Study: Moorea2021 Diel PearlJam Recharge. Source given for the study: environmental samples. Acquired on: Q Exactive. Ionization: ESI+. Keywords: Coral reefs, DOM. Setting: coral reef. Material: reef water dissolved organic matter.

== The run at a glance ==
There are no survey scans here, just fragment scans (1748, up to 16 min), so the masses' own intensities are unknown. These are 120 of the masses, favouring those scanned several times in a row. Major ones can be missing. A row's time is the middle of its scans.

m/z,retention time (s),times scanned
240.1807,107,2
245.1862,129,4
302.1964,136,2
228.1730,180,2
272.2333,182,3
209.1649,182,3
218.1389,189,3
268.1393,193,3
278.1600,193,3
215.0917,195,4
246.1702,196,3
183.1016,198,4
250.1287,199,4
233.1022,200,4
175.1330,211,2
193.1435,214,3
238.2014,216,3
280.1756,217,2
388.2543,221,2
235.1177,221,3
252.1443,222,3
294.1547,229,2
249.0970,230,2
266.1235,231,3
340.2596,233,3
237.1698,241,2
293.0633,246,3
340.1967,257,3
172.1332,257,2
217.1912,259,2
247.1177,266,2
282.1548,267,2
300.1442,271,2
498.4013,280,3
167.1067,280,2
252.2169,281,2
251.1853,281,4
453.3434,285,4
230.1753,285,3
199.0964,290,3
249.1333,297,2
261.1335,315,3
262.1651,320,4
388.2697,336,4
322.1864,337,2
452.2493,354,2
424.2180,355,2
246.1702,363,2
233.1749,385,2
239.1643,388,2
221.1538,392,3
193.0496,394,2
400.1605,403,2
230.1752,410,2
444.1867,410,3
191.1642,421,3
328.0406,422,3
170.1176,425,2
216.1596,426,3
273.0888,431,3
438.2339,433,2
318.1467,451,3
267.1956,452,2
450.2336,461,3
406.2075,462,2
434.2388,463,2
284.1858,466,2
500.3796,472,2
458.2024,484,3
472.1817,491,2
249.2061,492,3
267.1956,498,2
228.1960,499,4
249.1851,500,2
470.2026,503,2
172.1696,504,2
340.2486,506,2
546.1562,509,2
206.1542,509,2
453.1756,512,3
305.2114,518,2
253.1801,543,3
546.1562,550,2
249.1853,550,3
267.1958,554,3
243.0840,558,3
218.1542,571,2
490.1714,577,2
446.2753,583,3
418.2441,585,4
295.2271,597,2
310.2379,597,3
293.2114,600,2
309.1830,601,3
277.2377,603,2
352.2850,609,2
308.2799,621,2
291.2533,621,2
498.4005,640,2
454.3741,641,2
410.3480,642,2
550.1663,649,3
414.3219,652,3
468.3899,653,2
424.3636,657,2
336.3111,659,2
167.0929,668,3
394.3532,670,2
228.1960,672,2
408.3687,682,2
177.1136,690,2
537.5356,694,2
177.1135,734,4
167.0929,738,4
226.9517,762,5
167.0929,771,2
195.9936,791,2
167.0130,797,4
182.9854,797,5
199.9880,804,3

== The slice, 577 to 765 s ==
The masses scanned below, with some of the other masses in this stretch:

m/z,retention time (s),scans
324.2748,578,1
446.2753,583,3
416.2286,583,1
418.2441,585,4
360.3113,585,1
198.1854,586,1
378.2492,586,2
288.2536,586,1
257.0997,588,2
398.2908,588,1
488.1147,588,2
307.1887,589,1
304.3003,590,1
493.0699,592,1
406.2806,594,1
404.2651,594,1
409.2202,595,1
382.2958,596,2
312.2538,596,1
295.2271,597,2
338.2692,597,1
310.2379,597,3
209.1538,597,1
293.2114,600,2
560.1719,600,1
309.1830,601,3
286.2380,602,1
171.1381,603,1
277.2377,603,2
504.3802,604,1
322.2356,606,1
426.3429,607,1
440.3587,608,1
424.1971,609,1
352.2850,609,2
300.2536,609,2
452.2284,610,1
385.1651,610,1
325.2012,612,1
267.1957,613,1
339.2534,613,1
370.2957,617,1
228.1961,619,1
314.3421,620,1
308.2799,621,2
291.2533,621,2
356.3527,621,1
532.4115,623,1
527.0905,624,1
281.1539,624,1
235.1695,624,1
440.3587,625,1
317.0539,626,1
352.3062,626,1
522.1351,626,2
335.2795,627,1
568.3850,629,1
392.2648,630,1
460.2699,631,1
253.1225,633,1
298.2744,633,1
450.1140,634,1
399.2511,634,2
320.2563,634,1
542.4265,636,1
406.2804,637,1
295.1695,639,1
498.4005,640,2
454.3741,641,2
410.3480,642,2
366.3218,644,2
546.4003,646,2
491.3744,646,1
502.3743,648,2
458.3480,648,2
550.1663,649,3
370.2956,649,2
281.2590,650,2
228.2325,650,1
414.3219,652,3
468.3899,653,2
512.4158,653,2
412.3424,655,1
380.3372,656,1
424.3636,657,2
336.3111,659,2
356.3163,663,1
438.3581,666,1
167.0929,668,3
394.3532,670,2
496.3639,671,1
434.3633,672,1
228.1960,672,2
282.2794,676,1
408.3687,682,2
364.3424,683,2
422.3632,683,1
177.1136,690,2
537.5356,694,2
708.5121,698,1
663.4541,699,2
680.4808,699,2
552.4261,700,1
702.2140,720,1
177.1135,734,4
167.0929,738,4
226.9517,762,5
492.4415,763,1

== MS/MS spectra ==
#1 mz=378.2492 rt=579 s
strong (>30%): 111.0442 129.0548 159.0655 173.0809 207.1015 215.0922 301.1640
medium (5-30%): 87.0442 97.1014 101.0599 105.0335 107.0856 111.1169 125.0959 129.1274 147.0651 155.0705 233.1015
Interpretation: Tentative composition C18H36NO7+. Estimated probability 0.63.
Annotated peaks:
- 87.0442: C4H7O2+
- 97.1014: C7H13+
- 101.0599: C5H9O2+
- 105.0335: C7H5O+
- 107.0856: C8H11+
- 111.0442: C6H7O2+
- 111.1169: C8H15+
- 125.0959: C8H13O+
- 129.0548: C6H9O3+
- 129.1274: C8H17O+
- 147.0651: C6H11O4+
- 155.0705: C8H11O3+
- 159.0655: C7H11O4+
- 173.0809: C8H13O4+
- 207.1015: C12H15O3+
- 233.1015: C10H17O6+ (C8H19NO lost)
- 301.1640: C15H25O6+

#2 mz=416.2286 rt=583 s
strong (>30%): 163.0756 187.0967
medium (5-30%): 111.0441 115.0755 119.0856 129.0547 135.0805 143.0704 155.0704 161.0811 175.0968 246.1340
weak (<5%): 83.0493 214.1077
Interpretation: Formula candidates: C20H34NO8+, score 0.84. If right, neutral C20H30O8, [M+NH4]+. Assuming C20H34NO8+: fragments: 246.1340 C11H20NO5+, 187.0967 C9H15O4+, 175.0968 C8H15O4+, 163.0756 C10H11O2+, 161.0811 C7H13O4+, 155.0704 C8H11O3+, 143.0704 C7H11O3+, 135.0805 C9H11O+, 129.0547 C6H9O3+, 119.0856 C9H11+, 115.0755 C6H11O2+, 111.0441 C6H7O2+, 83.0493 C5H7O+. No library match.

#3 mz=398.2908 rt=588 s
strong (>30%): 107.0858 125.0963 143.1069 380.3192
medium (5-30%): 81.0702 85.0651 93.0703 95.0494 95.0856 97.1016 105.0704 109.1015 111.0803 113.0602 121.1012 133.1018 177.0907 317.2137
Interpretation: Tentative composition C22H40NO5+. Estimated probability 0.63.
Annotated peaks:
- 81.0702: C6H9+
- 85.0651: C5H9O+
- 93.0703: C7H9+
- 95.0494: C6H7O+
- 95.0856: C7H11+
- 97.1016: C7H13+
- 105.0704: C8H9+
- 107.0858: C8H11+
- 109.1015: C8H13+
- 111.0803: C7H11O+
- 113.0602: C6H9O2+
- 121.1012: C9H13+
- 125.0963: C8H13O+
- 133.1018: C10H13+
- 143.1069: C8H15O2+
- 177.0907: C11H13O2+

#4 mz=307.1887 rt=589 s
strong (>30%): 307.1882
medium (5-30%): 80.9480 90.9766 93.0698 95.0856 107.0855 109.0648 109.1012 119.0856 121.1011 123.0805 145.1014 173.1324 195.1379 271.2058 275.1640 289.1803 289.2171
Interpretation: Fragments with one fitting formula: 173.1324 C13H17+, 145.1014 C11H13+, 123.0805 C8H11O+, 121.1011 C9H13+, 119.0856 C9H11+, 109.1012 C8H13+, 109.0648 C7H9O+, 107.0855 C8H11+, 95.0856 C7H11+, 93.0698 C7H9+. No formula scored well. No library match.

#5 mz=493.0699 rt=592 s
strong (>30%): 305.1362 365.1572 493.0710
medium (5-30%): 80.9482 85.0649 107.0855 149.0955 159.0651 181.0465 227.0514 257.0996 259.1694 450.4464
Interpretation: Fragments with one fitting formula: 107.0855 C8H11+, 85.0649 C5H9O+. No formula scored well. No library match.

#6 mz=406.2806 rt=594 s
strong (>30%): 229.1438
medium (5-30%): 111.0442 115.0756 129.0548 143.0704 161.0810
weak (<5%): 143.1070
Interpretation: Tentative composition C20H40NO7+. Another ion of the same compound would help confirm this. Estimated probability 0.63.
Annotated peaks:
- 111.0442: C6H7O2+
- 115.0756: C6H11O2+
- 129.0548: C6H9O3+
- 143.0704: C7H11O3+
- 161.0810: C7H13O4+
- 229.1438: C12H21O4+ (C8H19NO3 lost)

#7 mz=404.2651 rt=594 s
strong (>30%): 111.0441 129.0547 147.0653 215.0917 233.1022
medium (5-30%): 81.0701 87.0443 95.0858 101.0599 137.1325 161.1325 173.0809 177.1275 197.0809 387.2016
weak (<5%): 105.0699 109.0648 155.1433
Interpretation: Tentative composition C20H38NO7+. Estimated probability 0.61.
Annotated peaks:
- 81.0701: C6H9+
- 87.0443: C4H7O2+
- 95.0858: C7H11+
- 101.0599: C5H9O2+
- 105.0699: C8H9+
- 109.0648: C7H9O+
- 111.0441: C6H7O2+
- 129.0547: C6H9O3+
- 137.1325: C10H17+
- 147.0653: C6H11O4+
- 161.1325: C12H17+
- 173.0809: C8H13O4+
- 177.1275: C12H17O+
- 197.0809: C10H13O4+
- 215.0917: C10H15O5+ (C10H23NO2 lost)
- 233.1022: C10H17O6+ (C10H21NO lost)

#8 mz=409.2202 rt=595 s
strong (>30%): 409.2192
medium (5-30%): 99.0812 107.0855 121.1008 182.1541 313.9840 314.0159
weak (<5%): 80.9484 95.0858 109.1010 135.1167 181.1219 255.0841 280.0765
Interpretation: Tentative composition C20H34NaO7+. Another ion of the same compound would help confirm this. Estimated probability 0.71.
Annotated peaks:
- 95.0858: C7H11+
- 99.0812: C6H11O+
- 107.0855: C8H11+
- 109.1010: C8H13+
- 121.1008: C9H13+
- 135.1167: C10H15+
- 181.1219: C11H17O2+
- 255.0841: C10H16NaO6+ (C10H18O lost)
- 409.2192: precursor

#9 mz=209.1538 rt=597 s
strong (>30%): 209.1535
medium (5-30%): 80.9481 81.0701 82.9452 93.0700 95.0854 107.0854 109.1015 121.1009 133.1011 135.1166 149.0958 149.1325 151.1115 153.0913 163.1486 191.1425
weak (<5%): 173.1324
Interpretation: The ion is C13H21O2+. Estimated probability 1.00.
Annotated peaks:
- 81.0701: C6H9+ (C7H12O2 lost)
- 93.0700: C7H9+ (C6H12O2 lost)
- 95.0854: C7H11+ (C6H10O2 lost)
- 107.0854: C8H11+ (C5H10O2 lost)
- 109.1015: C8H13+ (C5H8O2 lost)
- 121.1009: C9H13+ (C4H8O2 lost)
- 133.1011: C10H13+ (C3H8O2 lost)
- 135.1166: C10H15+ (C3H6O2 lost)
- 149.0958: C10H13O+ (C3H8O lost)
- 149.1325: C11H17+ (C2H4O2 lost)
- 151.1115: C10H15O+ (C3H6O lost)
- 153.0913: C9H13O2+ (C4H8 lost)
- 163.1486: C12H19+ (CH2O2 lost)
- 173.1324: C13H17+ (2 H2O lost)
- 191.1425: C13H19O+ (H2O lost)
- 209.1535: precursor

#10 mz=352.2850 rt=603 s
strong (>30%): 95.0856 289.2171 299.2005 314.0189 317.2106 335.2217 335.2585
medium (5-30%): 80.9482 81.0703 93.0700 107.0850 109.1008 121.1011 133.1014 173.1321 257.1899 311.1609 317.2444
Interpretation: The ion is C21H38NO3+. Estimated probability 0.99.
Annotated peaks:
- 81.0703: C6H9+
- 93.0700: C7H9+
- 95.0856: C7H11+
- 107.0850: C8H11+
- 109.1008: C8H13+
- 121.1011: C9H13+
- 133.1014: C10H13+
- 173.1321: C13H17+
- 257.1899: C18H25O+
- 289.2171: C19H29O2+
- 335.2585: C21H35O3+ (NH3 lost)

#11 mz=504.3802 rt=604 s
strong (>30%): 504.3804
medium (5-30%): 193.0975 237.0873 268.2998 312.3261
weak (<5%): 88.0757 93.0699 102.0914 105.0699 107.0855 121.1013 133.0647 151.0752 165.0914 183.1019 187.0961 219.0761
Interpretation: Fragments with one fitting formula: 107.0855 C8H11+, 88.0757 C4H10NO+. No formula scored well. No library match.

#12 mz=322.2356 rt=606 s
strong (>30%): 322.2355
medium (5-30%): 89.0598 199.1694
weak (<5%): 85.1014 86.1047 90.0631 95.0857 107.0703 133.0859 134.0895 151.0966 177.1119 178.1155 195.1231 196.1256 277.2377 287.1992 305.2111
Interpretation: The ion is C17H33NNaO3+. Another ion of the same compound would help confirm this. Estimated probability 0.95.
Annotated peaks:
- 85.1014: C6H13+
- 95.0857: C7H11+
- 107.0703: C4H11O3+
- 199.1694: C12H23O2+ (C5H10NNaO lost)
- 322.2355: precursor

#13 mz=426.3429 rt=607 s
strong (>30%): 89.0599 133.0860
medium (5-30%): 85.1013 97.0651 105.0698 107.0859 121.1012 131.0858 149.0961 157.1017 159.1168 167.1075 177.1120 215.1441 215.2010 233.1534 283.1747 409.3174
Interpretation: Ion C21H48NO7+, likely [M+NH4]+ of C21H44O7; structure open. Estimated probability 0.92.
Ranked candidates for C21H44O7 [M+NH4]+:
- CCCCCCCCCOCCOCCOCCOCCOCCOCCO, p=0.49
- other, p=0.51
Annotated peaks:
- 85.1013: C6H13+
- 89.0599: C4H9O2+
- 97.0651: C6H9O+
- 105.0698: C8H9+
- 107.0859: C8H11+
- 121.1012: C9H13+
- 131.0858: C10H11+
- 133.0860: C6H13O3+
- 149.0961: C10H13O+
- 157.1017: C12H13+
- 159.1168: C12H15+
- 167.1075: C10H15O2+
- 177.1120: C8H17O4+
- 215.1441: C15H19O+
- 215.2010: C13H27O2+
- 233.1534: C15H21O2+
- 283.1747: C12H27O7+ (C9H21N lost)
- 409.3174: C21H45O7+ (NH3 lost)

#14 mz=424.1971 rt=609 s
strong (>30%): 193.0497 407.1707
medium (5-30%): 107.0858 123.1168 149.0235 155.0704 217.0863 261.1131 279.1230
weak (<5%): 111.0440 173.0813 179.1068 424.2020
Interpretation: Ion C21H30NO8+, likely [M+NH4]+ of C21H26O8; structure open. Estimated probability 0.98.
Annotated peaks:
- 107.0858: C8H11+
- 111.0440: C6H7O2+
- 123.1168: C9H15+
- 149.0235: C8H5O3+
- 155.0704: C8H11O3+
- 193.0497: C10H9O4+
- 217.0863: C13H13O3+
- 261.1131: C15H17O4+ (C6H13NO4 lost)
- 279.1230: C15H19O5+ (C6H11NO3 lost)
- 407.1707: C21H27O8+ (NH3 lost)
- 424.2020: precursor

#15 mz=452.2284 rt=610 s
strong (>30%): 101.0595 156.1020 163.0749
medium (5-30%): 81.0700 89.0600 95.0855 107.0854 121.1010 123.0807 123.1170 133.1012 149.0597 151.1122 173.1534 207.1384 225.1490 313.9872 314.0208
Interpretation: Tentative composition C23H34NO8+. Estimated probability 0.60.
Annotated peaks:
- 81.0700: C6H9+
- 89.0600: C4H9O2+
- 95.0855: C7H11+
- 101.0595: C5H9O2+
- 107.0854: C8H11+
- 121.1010: C9H13+
- 123.0807: C8H11O+
- 123.1170: C9H15+
- 133.1012: C10H13+
- 149.0597: C9H9O2+
- 151.1122: C10H15O+
- 156.1020: C8H14NO2+
- 163.0749: C10H11O2+
- 173.1534: C10H21O2+
- 207.1384: C13H19O2+
- 225.1490: C13H21O3+

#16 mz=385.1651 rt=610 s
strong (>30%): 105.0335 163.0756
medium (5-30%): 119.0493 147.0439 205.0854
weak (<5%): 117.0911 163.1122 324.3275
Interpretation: The ion is C22H25O6+. Estimated probability 0.96.
Annotated peaks:
- 105.0335: C7H5O+
- 119.0493: C8H7O+
- 147.0439: C9H7O2+
- 163.0756: C10H11O2+
- 163.1122: C11H15O+
- 205.0854: C12H13O3+ (C10H12O3 lost)

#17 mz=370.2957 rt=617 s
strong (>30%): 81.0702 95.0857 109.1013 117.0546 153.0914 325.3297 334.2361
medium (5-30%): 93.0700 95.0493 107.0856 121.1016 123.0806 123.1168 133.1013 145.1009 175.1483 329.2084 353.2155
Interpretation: Tentative composition C21H40NO4+. Estimated probability 0.83.
Annotated peaks:
- 81.0702: C6H9+
- 93.0700: C7H9+
- 95.0493: C6H7O+
- 95.0857: C7H11+
- 107.0856: C8H11+
- 109.1013: C8H13+
- 117.0546: C5H9O3+
- 121.1016: C9H13+
- 123.0806: C8H11O+
- 123.1168: C9H15+
- 133.1013: C10H13+
- 145.1009: C11H13+
- 153.0914: C9H13O2+
- 175.1483: C13H19+

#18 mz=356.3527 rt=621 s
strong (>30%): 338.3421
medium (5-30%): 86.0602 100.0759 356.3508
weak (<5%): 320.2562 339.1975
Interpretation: Ion C22H46NO2+, likely [M+H]+ of C22H45NO2; structure open. Estimated probability 0.96.
Annotated peaks:
- 86.0602: C4H8NO+
- 100.0759: C5H10NO+
- 338.3421: C22H44NO+ (H2O lost)
- 356.3508: precursor

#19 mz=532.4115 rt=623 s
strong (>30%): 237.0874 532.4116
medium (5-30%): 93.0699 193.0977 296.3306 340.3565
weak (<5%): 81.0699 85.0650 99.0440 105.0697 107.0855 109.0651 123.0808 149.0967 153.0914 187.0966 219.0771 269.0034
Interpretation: Fragments with one fitting formula: 149.0967 C10H13O+, 109.0651 C7H9O+, 107.0855 C8H11+, 105.0697 C8H9+, 99.0440 C5H7O2+, 93.0699 C7H9+, 85.0650 C5H9O+, 81.0699 C6H9+. No formula scored well. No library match.

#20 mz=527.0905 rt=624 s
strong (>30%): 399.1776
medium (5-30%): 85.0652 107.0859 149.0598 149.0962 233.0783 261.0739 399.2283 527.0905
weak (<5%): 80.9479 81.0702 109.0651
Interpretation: Fragments with one fitting formula: 149.0962 C10H13O+, 107.0859 C8H11+, 85.0652 C5H9O+. No formula scored well. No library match.

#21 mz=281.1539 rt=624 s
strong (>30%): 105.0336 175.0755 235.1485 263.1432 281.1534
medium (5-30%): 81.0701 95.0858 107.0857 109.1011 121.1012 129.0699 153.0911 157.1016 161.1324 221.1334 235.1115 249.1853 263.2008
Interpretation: The ion is C19H21O2+. Estimated probability 0.99.
Annotated peaks:
- 81.0701: C6H9+
- 95.0858: C7H11+ (C12H10O2 lost)
- 105.0336: C7H5O+ (C12H16O lost)
- 107.0857: C8H11+ (C11H10O2 lost)
- 109.1011: C8H13+ (C11H8O2 lost)
- 121.1012: C9H13+ (C10H8O2 lost)
- 129.0699: C10H9+ (C9H12O2 lost)
- 153.0911: C9H13O2+ (C10H8 lost)
- 157.1016: C12H13+ (C7H8O2 lost)
- 161.1324: C12H17+ (C7H4O2 lost)
- 175.0755: C11H11O2+ (C8H10 lost)
- 221.1334: C17H17+ (C2H4O2 lost)
- 235.1115: C17H15O+ (C2H6O lost)
- 235.1485: C18H19+ (CH2O2 lost)
- 263.1432: C19H19O+ (H2O lost)
- 281.1534: precursor

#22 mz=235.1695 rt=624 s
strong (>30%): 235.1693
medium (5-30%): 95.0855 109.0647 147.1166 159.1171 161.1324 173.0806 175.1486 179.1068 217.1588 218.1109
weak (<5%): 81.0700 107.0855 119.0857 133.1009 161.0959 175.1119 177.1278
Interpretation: The ion is C15H23O2+. Estimated probability 1.00.
Annotated peaks:
- 81.0700: C6H9+ (C9H14O2 lost)
- 95.0855: C7H11+ (C8H12O2 lost)
- 107.0855: C8H11+ (C7H12O2 lost)
- 109.0647: C7H9O+ (C8H14O lost)
- 119.0857: C9H11+ (C6H12O2 lost)
- 133.1009: C10H13+ (C5H10O2 lost)
- 147.1166: C11H15+ (C4H8O2 lost)
- 159.1171: C12H15+ (C3H8O2 lost)
- 161.0959: C11H13O+ (C4H10O lost)
- 161.1324: C12H17+ (C3H6O2 lost)
- 175.1119: C12H15O+ (C3H8O lost)
- 175.1486: C13H19+ (C2H4O2 lost)
- 177.1278: C12H17O+ (C3H6O lost)
- 179.1068: C11H15O2+ (C4H8 lost)
- 217.1588: C15H21O+ (H2O lost)
- 235.1693: precursor

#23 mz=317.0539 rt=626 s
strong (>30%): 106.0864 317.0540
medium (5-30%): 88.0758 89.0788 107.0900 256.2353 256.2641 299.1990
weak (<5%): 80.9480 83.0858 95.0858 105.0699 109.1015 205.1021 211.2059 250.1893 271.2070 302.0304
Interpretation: Fragments with one fitting formula: 109.1015 C8H13+, 106.0864 C4H12NO2+, 105.0699 C8H9+, 95.0858 C7H11+, 88.0758 C4H10NO+, 83.0858 C6H11+. Formula candidates: C12H14ClN2O6+, score 0.15. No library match.

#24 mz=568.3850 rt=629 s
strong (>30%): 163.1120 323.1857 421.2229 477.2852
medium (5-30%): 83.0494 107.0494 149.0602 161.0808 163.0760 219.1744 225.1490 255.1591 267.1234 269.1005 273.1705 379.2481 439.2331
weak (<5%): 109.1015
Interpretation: Ion C31H54NO8+, likely [M+NH4]+ of C31H50O8; structure open. Estimated probability 0.83.
Annotated peaks:
- 83.0494: C5H7O+
- 107.0494: C7H7O+
- 109.1015: C8H13+
- 149.0602: C9H9O2+
- 161.0808: C7H13O4+
- 163.0760: C10H11O2+
- 163.1120: C11H15O+
- 219.1744: C15H23O+
- 225.1490: C13H21O3+
- 255.1591: C14H23O4+
- 267.1234: C14H19O5+
- 273.1705: C14H25O5+
- 323.1857: C18H27O5+
- 379.2481: C22H35O5+ (C9H19NO3 lost)
- 439.2331: C23H35O8+ (C8H19N lost)

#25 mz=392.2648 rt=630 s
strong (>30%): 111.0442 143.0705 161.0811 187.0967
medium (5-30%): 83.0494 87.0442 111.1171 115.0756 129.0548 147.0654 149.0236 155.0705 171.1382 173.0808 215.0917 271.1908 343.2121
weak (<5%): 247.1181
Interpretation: Tentative composition C19H38NO7+. Estimated probability 0.86.
Annotated peaks:
- 83.0494: C5H7O+
- 87.0442: C4H7O2+
- 111.0442: C6H7O2+
- 111.1171: C8H15+
- 115.0756: C6H11O2+
- 129.0548: C6H9O3+
- 143.0705: C7H11O3+
- 147.0654: C6H11O4+
- 149.0236: C8H5O3+
- 155.0705: C8H11O3+
- 161.0811: C7H13O4+
- 171.1382: C10H19O2+
- 173.0808: C8H13O4+
- 187.0967: C9H15O4+
- 215.0917: C10H15O5+
- 247.1181: C11H19O6+ (C8H19NO lost)
- 271.1908: C15H27O4+ (C4H11NO3 lost)
- 343.2121: C18H31O6+

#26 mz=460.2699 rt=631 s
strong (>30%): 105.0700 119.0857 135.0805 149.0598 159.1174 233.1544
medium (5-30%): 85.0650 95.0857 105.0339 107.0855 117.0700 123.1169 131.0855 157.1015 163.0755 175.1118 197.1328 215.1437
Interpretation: Tentative composition C26H38NO6+. Estimated probability 0.88.
Annotated peaks:
- 85.0650: C5H9O+
- 95.0857: C7H11+
- 105.0339: C7H5O+
- 105.0700: C8H9+
- 107.0855: C8H11+
- 117.0700: C9H9+
- 119.0857: C9H11+
- 123.1169: C9H15+
- 131.0855: C10H11+
- 135.0805: C9H11O+
- 149.0598: C9H9O2+
- 157.1015: C12H13+
- 159.1174: C12H15+
- 163.0755: C10H11O2+
- 175.1118: C12H15O+
- 197.1328: C15H17+
- 215.1437: C15H19O+
- 233.1544: C15H21O2+

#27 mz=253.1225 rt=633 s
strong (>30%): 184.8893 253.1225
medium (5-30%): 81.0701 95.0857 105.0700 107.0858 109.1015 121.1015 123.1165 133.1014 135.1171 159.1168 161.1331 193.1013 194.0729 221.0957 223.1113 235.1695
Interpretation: Tentative composition C17H17O2+. Estimated probability 0.72.
Annotated peaks:
- 81.0701: C6H9+ (C11H8O2 lost)
- 95.0857: C7H11+ (C10H6O2 lost)
- 105.0700: C8H9+ (C9H8O2 lost)
- 107.0858: C8H11+ (C9H6O2 lost)
- 121.1015: C9H13+ (C8H4O2 lost)
- 133.1014: C10H13+ (C7H4O2 lost)
- 193.1013: C15H13+ (C2H4O2 lost)
- 194.0729: C14H10O+•
- 221.0957: C16H13O+ (CH4O lost)
- 223.1113: C16H15O+ (CH2O lost)
- 253.1225: precursor

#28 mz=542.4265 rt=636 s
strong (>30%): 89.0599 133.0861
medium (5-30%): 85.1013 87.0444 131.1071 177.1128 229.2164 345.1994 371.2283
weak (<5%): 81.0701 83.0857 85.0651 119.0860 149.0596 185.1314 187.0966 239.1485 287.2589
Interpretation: Ion C27H60NO9+, likely [M+NH4]+ of C27H56O9; structure open. Estimated probability 0.96. Likely class: Organooxygen compounds.
Ranked candidates for C27H56O9 [M+NH4]+:
- CCCCCCCCCCCOCCOCCOCCOCCOCCOCCOCCOCCO, p=0.52
- other, p=0.48
Annotated peaks:
- 81.0701: C6H9+
- 83.0857: C6H11+
- 85.1013: C6H13+
- 87.0444: C4H7O2+
- 89.0599: C4H9O2+
- 119.0860: C9H11+
- 131.1071: C7H15O2+
- 133.0861: C6H13O3+
- 177.1128: C8H17O4+
- 229.2164: C14H29O2+
- 239.1485: C10H23O6+
- 371.2283: C16H35O9+ (C11H25N lost)

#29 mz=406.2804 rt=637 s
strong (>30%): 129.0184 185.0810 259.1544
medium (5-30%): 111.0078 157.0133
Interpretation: Ion C20H40NO7+, likely [M+NH4]+ of C20H36O7; structure open. Estimated probability 0.99. Likely class: Carboxylic acids and derivatives.
Ranked candidates for C20H36O7 [M+NH4]+:
- CCCCCCOC(=O)C(O)(CC(=O)OCCCC)CC(=O)OCCCC, p=0.28
- CCCCCCOC(=O)CC(O)(CC(=O)OCCCC)C(=O)OCCCC (in silico), p=0.15
- tributyl 2-ethoxypropane-1,2,3-tricarboxylate, CCCCOC(=O)CC(CC(=O)OCCCC)(OCC)C(=O)OCCCC, p=0.04
- other, p=0.53
Annotated peaks:
- 111.0078: C5H3O3+
- 129.0184: C5H5O4+
- 157.0133: C6H5O5+
- 185.0810: C9H13O4+
- 259.1544: C13H23O5+ (C7H17NO2 lost)

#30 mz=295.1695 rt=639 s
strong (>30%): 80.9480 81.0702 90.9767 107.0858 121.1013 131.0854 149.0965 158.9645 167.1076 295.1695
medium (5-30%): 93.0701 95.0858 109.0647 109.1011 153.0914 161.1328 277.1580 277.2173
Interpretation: Neutral losses: H2O to 277.1580. Fragments with one fitting formula: 161.1328 C12H17+, 149.0965 C10H13O+, 131.0854 C10H11+, 121.1013 C9H13+, 109.1011 C8H13+, 109.0647 C7H9O+, 107.0858 C8H11+, 95.0858 C7H11+, 93.0701 C7H9+, 81.0702 C6H9+. No formula scored well. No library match.

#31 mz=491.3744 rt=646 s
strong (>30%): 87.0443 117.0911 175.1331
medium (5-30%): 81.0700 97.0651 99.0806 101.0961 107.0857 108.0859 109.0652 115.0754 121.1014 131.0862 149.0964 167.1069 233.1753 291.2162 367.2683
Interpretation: Formula candidates: C30H51O5+, score 0.78. Assuming C30H51O5+: peaks explained: 291.2162 C15H31O5+, 233.1753 C12H25O4+, 175.1331 C9H19O3+, 167.1069 C10H15O2+, 149.0964 C10H13O+, 131.0862 C10H11+, 121.1014 C9H13+, 117.0911 C6H13O2+, 115.0754 C6H11O2+, 109.0652 C7H9O+, 107.0857 C8H11+, 101.0961 C6H13O+, 99.0806 C6H11O+, 97.0651 C6H9O+, 87.0443 C4H7O2+, 81.0700 C6H9+. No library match.

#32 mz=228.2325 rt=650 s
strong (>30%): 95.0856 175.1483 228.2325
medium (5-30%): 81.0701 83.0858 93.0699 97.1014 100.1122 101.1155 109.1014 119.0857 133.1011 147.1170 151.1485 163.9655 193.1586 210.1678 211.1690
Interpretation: Ion C14H30NO+, likely [M+H]+ of C14H29NO; structure open. Estimated probability 0.91.
Ranked candidates for C14H29NO [M+H]+:
- 2-aminotetradec-3-en-1-ol, CCCCCCCCCCC=CC(N)CO, p=0.26
- other, p=0.74
Annotated peaks:
- 81.0701: C6H9+
- 83.0858: C6H11+ (C8H19NO lost)
- 93.0699: C7H9+
- 95.0856: C7H11+
- 97.1014: C7H13+ (C7H17NO lost)
- 100.1122: C6H14N+ (C8H16O lost)
- 109.1014: C8H13+
- 151.1485: C11H19+
- 228.2325: precursor

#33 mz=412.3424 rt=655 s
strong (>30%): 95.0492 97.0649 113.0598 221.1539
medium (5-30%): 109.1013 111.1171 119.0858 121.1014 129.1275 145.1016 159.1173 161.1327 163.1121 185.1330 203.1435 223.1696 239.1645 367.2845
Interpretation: The ion is C24H46NO4+. Estimated probability 0.92.
Annotated peaks:
- 95.0492: C6H7O+
- 97.0649: C6H9O+
- 109.1013: C8H13+
- 111.1171: C8H15+
- 113.0598: C6H9O2+
- 119.0858: C9H11+
- 121.1014: C9H13+
- 129.1275: C8H17O+
- 145.1016: C11H13+
- 159.1173: C12H15+
- 161.1327: C12H17+
- 163.1121: C11H15O+
- 185.1330: C14H17+
- 203.1435: C14H19O+
- 221.1539: C14H21O2+
- 223.1696: C14H23O2+ (C10H23NO2 lost)
- 239.1645: C14H23O3+ (C10H23NO lost)
- 367.2845: C22H39O4+ (C2H7N lost)

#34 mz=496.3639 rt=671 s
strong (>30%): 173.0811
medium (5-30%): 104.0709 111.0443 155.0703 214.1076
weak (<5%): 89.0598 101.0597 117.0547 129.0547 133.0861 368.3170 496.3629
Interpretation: Tentative composition C28H50NO6+. Estimated probability 0.86.
Annotated peaks:
- 104.0709: C4H10NO2+
- 111.0443: C6H7O2+
- 129.0547: C6H9O3+
- 155.0703: C8H11O3+
- 173.0811: C8H13O4+
- 214.1076: C10H16NO4+
- 368.3170: C22H42NO3+ (C6H8O3 lost)
- 496.3629: precursor

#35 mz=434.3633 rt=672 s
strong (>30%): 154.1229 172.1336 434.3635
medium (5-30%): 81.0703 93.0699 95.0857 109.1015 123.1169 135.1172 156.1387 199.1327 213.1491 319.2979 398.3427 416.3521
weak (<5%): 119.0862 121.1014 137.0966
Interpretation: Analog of FA 18:2 amide of gamma-aminobutyric acid; mass difference +68.0626, +C5H8. Ion C27H48NO3+, neutral C27H47NO3. The formula is firmer than the structure.
Annotated peaks:
- 81.0703: C6H9+
- 93.0699: C7H9+
- 95.0857: C7H11+
- 109.1015: C8H13+
- 119.0862: C9H11+
- 121.1014: C9H13+
- 123.1169: C9H15+
- 135.1172: C10H15+
- 154.1229: C9H16NO+
- 172.1336: C9H18NO2+
- 434.3635: precursor

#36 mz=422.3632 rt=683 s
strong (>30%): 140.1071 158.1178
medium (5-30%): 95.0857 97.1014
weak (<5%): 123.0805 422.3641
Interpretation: Ion C26H48NO3+, likely [M+H]+ of C26H47NO3; structure open. Estimated probability 0.81.
Annotated peaks:
- 95.0857: C7H11+
- 97.1014: C7H13+
- 123.0805: C8H11O+
- 140.1071: C8H14NO+
- 158.1178: C8H16NO2+
- 422.3641: precursor

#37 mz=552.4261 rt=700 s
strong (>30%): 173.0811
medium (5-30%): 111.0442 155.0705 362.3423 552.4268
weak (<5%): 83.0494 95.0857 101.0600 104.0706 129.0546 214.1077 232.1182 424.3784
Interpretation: Tentative composition C32H58NO6+. Estimated probability 0.81.
Annotated peaks:
- 104.0706: C4H10NO2+
- 111.0442: C6H7O2+
- 129.0546: C6H9O3+
- 155.0705: C8H11O3+
- 173.0811: C8H13O4+
- 214.1077: C10H16NO4+
- 362.3423: C24H44NO+ (C8H14O5 lost)
- 552.4268: precursor

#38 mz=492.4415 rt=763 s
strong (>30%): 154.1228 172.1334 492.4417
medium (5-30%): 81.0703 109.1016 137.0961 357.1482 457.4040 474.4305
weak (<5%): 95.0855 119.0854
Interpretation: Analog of FA 22:1 amide of gamma-aminobutyric acid; mass difference +68.0626, +C5H8. That gives C31H57NO3 ([M+H]+). The scaffold is a hypothesis.
Annotated peaks:
- 81.0703: C6H9+
- 95.0855: C7H11+
- 109.1016: C8H13+
- 154.1228: C9H16NO+
- 172.1334: C9H18NO2+
- 492.4417: precursor

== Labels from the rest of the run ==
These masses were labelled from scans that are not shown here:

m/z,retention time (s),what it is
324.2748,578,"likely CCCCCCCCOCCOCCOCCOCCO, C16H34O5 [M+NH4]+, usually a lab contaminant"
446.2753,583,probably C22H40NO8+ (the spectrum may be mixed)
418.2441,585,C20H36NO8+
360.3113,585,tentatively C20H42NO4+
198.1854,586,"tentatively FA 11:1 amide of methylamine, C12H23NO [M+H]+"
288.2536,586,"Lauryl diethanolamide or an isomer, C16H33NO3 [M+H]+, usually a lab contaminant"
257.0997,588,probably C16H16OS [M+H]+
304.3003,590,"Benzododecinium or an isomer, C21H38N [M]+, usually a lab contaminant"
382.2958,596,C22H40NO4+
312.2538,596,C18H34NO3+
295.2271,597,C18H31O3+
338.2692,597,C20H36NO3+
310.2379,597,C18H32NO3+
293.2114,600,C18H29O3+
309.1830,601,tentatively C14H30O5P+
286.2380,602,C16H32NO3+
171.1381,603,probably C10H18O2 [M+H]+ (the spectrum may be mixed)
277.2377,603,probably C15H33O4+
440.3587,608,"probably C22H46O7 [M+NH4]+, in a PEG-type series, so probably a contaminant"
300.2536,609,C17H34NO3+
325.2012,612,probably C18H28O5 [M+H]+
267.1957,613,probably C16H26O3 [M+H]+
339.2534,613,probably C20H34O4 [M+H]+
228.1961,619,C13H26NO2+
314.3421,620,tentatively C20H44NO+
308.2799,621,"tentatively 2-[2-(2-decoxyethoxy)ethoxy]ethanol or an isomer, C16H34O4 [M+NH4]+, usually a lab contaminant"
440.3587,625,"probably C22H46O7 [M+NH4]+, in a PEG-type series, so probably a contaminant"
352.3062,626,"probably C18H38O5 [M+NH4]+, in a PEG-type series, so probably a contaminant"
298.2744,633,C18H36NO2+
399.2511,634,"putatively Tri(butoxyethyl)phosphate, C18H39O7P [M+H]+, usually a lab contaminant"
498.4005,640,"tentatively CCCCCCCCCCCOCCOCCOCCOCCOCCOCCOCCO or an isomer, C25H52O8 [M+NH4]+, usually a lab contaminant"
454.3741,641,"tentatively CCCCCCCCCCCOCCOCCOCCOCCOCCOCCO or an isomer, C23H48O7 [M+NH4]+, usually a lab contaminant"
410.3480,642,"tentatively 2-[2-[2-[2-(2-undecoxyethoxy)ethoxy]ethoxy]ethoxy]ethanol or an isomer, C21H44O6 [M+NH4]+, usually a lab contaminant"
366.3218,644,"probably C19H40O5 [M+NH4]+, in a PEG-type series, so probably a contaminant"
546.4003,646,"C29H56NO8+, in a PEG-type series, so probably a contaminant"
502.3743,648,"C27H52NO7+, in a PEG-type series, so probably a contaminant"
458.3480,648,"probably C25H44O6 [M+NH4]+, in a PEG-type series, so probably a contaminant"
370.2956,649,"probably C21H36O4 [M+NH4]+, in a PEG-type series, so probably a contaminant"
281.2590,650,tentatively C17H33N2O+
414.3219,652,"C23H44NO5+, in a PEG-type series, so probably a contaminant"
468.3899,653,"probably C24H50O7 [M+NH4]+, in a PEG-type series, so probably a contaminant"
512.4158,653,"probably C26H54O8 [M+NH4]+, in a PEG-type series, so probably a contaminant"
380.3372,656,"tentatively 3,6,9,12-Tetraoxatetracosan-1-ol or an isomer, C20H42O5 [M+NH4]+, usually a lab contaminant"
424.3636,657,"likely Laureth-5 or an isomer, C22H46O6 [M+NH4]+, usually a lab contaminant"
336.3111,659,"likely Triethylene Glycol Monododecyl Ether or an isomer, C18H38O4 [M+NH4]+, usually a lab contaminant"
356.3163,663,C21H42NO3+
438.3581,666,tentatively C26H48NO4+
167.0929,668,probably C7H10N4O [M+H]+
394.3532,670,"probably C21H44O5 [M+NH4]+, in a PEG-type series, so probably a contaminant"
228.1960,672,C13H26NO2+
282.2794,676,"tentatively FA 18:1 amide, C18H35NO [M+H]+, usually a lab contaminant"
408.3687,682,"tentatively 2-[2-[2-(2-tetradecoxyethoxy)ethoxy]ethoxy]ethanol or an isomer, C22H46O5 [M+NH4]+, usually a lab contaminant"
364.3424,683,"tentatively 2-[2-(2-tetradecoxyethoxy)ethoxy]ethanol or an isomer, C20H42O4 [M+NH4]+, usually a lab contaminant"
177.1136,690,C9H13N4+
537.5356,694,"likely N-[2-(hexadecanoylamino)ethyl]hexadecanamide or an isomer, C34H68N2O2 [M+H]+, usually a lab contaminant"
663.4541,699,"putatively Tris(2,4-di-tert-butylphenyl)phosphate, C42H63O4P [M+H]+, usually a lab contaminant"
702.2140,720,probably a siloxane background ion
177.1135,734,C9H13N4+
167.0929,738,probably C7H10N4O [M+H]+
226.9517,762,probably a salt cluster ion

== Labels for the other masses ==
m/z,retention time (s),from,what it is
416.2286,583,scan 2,unknown
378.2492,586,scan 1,tentatively C18H36NO7+
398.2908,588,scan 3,tentatively C22H40NO5+
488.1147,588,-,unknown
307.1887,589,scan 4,unknown
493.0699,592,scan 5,unknown
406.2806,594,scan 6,tentatively C20H40NO7+
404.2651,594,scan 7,tentatively C20H38NO7+
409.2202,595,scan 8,tentatively C20H34NaO7+
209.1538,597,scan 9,C13H21O2+
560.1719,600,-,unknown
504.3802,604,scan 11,unknown
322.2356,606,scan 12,probably C17H33NNaO3+
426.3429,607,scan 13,probably C21H44O7 [M+NH4]+
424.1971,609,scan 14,probably C21H26O8 [M+NH4]+
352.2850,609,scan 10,C21H38NO3+
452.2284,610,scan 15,tentatively C23H34NO8+
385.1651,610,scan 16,C22H25O6+
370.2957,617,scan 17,tentatively C21H40NO4+
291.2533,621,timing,"probably [M+H]+ of the molecule that gives 308.2799 (tentatively 2-[2-(2-decoxyethoxy)ethoxy]ethanol or an isomer), usually a lab contaminant"
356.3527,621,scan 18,probably C22H45NO2 [M+H]+
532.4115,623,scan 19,unknown
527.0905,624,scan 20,unknown
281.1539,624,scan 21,C19H21O2+
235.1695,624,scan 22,C15H23O2+
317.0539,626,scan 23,unknown
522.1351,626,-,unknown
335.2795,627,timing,"probably [M+H]+ of the molecule that gives 352.3062 (C18H38O5), in a PEG-type series, so probably a contaminant"
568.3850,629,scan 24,probably C31H50O8 [M+NH4]+
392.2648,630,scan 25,tentatively C19H38NO7+
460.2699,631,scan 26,tentatively C26H38NO6+
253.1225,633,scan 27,tentatively C17H17O2+
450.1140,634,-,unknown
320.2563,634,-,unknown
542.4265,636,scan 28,"probably C27H56O9 [M+NH4]+, in a PEG-type series, so probably a contaminant"
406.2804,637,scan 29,probably C20H36O7 [M+NH4]+
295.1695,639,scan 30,unknown
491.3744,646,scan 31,unknown
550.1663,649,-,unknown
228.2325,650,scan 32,probably C14H29NO [M+H]+
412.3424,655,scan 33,C24H46NO4+
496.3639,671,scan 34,tentatively C28H50NO6+
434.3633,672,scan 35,C27H48NO3+
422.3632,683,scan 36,probably C26H47NO3 [M+H]+
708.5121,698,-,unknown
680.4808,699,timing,"probably [M+NH4]+ of the molecule that gives 663.4541 (putatively Tris(2,4-di-tert-butylphenyl)phosphate), usually a lab contaminant"
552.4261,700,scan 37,tentatively C32H58NO6+
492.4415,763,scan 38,probably C31H57NO3 [M+H]+

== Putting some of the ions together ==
- At 621 s, 2 masses probably come from one molecule, tentatively 2-[2-(2-decoxyethoxy)ethoxy]ethanol or an isomer (C16H34O4), usually a lab contaminant: 308.2799 [M+NH4]+ and 291.2533 [M+H]+.
- At 626 s, 2 masses probably come from one molecule, C18H38O5, in a PEG-type series, so probably a contaminant: 352.3062 [M+NH4]+ and 335.2795 [M+H]+.
- At 699 s, 2 masses probably come from one molecule, putatively Tris(2,4-di-tert-butylphenyl)phosphate (C42H63O4P), usually a lab contaminant: 663.4541 [M+H]+ and 680.4808 [M+NH4]+.